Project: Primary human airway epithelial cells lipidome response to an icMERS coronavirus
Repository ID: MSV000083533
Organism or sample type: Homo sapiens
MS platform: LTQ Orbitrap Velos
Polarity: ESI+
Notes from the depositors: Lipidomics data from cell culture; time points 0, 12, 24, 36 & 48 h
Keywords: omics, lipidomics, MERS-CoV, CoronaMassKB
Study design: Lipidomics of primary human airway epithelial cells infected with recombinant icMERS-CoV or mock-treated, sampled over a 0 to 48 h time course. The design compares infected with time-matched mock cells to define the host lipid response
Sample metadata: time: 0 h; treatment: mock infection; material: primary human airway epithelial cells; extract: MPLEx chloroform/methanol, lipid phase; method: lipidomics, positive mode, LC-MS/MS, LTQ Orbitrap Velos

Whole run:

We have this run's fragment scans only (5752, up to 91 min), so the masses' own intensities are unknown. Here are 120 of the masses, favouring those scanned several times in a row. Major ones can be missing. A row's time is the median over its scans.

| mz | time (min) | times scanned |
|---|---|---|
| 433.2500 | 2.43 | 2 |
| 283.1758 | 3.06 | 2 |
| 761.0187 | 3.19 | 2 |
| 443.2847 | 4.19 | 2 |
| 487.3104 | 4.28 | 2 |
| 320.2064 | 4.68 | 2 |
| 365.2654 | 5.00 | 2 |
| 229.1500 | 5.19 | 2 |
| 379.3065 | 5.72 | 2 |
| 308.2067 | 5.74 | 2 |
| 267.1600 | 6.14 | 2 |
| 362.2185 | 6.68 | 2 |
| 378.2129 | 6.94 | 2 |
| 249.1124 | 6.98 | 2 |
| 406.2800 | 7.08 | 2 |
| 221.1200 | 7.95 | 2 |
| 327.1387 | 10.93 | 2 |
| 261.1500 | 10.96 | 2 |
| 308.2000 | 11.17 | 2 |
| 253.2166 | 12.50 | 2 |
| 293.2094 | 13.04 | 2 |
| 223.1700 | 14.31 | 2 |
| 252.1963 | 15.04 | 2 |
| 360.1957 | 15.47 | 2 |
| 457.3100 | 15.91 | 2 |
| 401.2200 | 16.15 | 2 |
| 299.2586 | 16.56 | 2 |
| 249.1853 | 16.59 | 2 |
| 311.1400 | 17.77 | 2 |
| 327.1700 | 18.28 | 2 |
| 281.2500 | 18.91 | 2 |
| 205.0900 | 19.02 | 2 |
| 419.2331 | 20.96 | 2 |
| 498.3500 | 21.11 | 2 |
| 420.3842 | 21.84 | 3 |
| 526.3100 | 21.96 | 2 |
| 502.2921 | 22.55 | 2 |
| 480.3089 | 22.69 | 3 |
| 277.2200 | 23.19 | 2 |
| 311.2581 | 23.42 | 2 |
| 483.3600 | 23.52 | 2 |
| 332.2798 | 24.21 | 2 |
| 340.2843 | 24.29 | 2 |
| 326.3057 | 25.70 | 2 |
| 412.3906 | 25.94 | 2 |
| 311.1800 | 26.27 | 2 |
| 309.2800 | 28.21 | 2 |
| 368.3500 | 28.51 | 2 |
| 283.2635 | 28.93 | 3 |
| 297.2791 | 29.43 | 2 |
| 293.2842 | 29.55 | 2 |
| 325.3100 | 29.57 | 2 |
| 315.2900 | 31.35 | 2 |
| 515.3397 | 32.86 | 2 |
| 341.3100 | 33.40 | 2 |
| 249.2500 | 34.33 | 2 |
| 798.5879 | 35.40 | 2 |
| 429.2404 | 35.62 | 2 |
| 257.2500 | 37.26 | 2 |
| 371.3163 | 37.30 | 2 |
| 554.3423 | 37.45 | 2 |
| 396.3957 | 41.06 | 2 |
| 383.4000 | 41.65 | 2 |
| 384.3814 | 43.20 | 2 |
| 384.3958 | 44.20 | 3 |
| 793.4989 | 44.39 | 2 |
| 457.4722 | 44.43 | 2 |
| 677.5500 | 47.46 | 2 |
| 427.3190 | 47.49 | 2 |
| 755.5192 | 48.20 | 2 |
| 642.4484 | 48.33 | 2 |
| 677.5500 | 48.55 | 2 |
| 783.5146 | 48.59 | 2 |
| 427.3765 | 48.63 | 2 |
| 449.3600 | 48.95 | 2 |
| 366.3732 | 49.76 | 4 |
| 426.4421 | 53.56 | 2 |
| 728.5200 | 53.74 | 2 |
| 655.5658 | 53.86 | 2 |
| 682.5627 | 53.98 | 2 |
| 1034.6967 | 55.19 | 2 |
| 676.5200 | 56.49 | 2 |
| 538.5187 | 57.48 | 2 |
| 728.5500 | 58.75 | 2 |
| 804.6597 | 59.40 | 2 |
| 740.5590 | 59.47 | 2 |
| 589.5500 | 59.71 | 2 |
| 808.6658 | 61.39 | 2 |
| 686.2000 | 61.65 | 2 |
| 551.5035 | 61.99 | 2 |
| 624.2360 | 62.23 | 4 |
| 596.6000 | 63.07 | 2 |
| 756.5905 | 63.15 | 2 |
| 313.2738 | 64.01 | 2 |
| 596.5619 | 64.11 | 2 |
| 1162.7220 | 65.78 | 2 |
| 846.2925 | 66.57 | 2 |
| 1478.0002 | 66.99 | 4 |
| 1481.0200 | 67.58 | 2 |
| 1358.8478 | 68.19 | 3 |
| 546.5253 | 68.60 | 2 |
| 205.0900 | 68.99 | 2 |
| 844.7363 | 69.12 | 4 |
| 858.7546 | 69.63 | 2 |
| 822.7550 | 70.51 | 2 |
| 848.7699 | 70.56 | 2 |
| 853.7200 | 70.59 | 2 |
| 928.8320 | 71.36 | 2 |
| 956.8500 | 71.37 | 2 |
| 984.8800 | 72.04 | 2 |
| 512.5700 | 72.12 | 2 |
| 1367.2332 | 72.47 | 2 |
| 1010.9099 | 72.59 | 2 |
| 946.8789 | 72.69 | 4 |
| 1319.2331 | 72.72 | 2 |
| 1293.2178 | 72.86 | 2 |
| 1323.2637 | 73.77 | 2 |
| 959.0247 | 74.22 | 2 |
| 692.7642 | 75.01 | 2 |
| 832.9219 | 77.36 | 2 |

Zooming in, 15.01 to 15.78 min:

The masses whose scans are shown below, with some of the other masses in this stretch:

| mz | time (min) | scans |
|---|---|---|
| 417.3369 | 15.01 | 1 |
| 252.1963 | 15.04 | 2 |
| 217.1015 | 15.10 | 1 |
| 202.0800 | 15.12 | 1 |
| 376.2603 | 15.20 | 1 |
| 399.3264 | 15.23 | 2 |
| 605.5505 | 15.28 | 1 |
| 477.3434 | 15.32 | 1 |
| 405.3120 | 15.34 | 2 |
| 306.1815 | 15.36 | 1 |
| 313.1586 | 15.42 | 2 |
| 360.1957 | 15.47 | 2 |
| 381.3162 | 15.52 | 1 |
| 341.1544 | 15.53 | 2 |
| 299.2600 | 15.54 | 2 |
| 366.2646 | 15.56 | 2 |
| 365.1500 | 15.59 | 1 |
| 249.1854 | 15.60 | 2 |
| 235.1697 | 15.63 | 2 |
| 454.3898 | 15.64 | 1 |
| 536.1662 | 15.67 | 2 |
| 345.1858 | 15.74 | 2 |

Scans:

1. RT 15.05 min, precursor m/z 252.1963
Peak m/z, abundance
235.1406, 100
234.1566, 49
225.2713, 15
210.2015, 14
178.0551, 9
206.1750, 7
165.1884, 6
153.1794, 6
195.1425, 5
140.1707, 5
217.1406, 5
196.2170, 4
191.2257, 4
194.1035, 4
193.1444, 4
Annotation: Best ion formula, uncertain: C15H26NO2+. Some main peaks are unassigned, so the spectrum may be mixed.

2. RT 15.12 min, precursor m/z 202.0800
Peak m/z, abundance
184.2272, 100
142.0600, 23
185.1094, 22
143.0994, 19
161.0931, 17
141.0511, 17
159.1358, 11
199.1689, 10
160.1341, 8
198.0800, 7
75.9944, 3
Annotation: Mass differences fit C2H4O2 to 142.0600.

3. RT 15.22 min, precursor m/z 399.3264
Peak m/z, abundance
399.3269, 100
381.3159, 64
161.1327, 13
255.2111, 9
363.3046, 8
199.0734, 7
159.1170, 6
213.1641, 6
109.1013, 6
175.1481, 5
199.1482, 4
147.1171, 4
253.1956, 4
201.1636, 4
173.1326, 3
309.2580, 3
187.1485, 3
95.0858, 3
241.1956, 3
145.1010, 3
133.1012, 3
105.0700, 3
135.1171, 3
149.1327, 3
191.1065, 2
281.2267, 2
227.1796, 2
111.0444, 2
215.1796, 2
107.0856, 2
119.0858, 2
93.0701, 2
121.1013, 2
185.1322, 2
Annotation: Ion formula C27H43O2+; adduct and structure open.
Possible structures for C27H42O2 [M+H]+ (probability):
  5% CC(C=O)=CCCC(C)C1CCC2C3CC=C4CC(O)CCC4(C)C3CCC12C
  5% 24-keto-25dehydrocholesterol, C=C(C)C(=O)CCC(C)C1CCC2C3CC=C4CC(O)CCC4(C)C3CCC12C
  90% other

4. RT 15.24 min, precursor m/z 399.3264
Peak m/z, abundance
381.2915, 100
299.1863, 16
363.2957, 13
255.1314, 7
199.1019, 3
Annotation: Ion formula C27H43O2+; adduct and structure open. This scan alone may not settle the call. Some main peaks are unassigned, so the spectrum may be mixed.

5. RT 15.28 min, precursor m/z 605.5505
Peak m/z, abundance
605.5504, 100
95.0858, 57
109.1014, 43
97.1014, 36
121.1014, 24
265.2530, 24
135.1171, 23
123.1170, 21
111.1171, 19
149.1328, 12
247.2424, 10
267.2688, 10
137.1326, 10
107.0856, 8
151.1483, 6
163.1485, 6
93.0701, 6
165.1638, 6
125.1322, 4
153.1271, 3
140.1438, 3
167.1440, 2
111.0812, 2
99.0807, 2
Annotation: Ion formula C39H73O4+; adduct and structure open.

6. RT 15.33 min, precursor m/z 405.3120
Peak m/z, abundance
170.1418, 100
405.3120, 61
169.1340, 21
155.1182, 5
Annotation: Tentative formulas, best first: C24H41N2O3+ 0.72. If right, neutral C24H40N2O3, [M+H]+.

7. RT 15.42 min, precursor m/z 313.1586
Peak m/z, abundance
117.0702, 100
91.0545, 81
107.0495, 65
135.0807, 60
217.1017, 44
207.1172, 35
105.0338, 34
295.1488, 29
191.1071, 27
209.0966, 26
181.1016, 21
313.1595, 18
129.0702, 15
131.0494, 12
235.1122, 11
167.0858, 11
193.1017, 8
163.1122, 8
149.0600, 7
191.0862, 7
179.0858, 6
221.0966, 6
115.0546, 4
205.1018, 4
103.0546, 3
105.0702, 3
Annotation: Mass differences fit H2O to 295.1488, C6H6 to 235.1122. Likely formula C23H20O ([M+H]+, ion C23H21O+).

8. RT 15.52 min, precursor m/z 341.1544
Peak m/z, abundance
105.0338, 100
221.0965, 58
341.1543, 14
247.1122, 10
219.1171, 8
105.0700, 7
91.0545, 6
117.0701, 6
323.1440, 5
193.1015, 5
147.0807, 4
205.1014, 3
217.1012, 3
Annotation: Best ion formula, uncertain: C24H21O2+.

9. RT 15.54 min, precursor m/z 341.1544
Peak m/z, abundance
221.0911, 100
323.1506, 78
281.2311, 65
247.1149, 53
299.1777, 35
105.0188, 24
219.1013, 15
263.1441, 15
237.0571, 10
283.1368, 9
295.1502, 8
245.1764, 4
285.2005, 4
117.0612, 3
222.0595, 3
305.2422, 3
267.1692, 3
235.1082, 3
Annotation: Best ion formula, uncertain: C24H21O2+. This scan alone may not settle the call. Some main peaks are unassigned, so the spectrum may be mixed.

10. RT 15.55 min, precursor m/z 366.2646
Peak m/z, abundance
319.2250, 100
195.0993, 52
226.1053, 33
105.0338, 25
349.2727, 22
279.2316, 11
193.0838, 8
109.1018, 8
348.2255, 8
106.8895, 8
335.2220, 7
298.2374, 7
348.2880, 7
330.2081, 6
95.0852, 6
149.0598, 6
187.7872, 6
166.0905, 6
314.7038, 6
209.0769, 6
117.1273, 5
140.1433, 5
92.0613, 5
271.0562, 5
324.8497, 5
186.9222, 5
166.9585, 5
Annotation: Fragments with one fitting formula: 140.1433 C9H18N+, 117.1273 C7H17O+, 109.1018 C8H13+, 95.0852 C7H11+.

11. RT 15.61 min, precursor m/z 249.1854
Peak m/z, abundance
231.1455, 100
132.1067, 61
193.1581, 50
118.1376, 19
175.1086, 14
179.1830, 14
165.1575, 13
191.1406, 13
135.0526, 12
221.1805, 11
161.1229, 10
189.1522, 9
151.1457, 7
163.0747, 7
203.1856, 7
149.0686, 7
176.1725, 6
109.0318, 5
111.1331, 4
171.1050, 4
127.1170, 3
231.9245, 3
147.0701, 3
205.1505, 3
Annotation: Ion formula C16H25O2+; adduct and structure open. This scan alone may not settle the call. Some main peaks are unassigned, so the spectrum may be mixed.

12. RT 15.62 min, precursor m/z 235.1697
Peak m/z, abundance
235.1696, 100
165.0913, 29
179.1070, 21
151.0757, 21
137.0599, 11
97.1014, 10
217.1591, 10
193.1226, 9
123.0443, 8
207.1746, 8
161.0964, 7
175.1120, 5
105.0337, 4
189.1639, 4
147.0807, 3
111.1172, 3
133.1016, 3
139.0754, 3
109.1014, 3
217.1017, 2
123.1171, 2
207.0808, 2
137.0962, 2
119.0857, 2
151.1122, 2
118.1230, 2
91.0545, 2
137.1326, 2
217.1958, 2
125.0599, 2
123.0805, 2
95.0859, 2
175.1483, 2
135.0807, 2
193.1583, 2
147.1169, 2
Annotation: Ion formula C15H23O2+; adduct and structure open.

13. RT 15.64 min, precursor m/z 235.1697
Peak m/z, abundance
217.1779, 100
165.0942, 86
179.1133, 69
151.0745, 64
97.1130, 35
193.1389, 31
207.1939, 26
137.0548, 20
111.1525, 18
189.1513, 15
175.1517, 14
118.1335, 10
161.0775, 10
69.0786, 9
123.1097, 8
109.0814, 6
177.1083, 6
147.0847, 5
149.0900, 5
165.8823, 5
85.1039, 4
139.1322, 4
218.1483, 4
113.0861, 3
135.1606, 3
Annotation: Ion formula C15H23O2+; adduct and structure open. This scan alone may not settle the call. Some main peaks are unassigned, so the spectrum may be mixed.

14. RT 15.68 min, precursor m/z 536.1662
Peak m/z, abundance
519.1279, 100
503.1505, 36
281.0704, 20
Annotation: Likely siloxane background ion. This scan alone may not settle the call.

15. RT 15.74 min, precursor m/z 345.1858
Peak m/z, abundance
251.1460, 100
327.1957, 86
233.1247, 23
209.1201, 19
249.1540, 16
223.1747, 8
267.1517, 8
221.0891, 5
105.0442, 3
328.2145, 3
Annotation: Best ion formula, uncertain: C24H25O2+. This scan alone may not settle the call. Some main peaks are unassigned, so the spectrum may be mixed.

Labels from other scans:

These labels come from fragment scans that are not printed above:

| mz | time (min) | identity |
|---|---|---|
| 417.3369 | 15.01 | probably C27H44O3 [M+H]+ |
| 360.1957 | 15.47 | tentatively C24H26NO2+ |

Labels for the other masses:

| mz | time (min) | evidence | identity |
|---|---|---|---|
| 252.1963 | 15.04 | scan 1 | tentatively C15H26NO2+ (the spectrum may be mixed) |
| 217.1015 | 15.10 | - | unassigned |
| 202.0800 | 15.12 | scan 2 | unassigned |
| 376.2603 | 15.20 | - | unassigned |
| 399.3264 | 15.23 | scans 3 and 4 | C27H43O2+ |
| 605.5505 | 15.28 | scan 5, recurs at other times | C39H73O4+ (perhaps background, or a peak's tail) |
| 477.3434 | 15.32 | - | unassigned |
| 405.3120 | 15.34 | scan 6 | unassigned |
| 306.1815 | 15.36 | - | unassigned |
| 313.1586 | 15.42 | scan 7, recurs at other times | probably C23H20O [M+H]+ (perhaps background, or a peak's tail) |
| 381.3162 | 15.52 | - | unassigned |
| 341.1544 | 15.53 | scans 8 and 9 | tentatively C24H21O2+ |
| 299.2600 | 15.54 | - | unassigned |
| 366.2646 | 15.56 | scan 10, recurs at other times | unassigned (perhaps background, or a peak's tail) |
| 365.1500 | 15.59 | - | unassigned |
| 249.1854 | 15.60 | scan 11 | probably C16H25O2+ (the spectrum may be mixed) |
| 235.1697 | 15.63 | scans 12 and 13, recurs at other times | C15H23O2+ (perhaps background, or a peak's tail) |
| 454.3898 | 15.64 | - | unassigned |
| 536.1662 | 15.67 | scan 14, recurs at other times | probably a siloxane background ion (perhaps background, or a peak's tail) |
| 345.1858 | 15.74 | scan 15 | tentatively C24H25O2+ (the spectrum may be mixed) |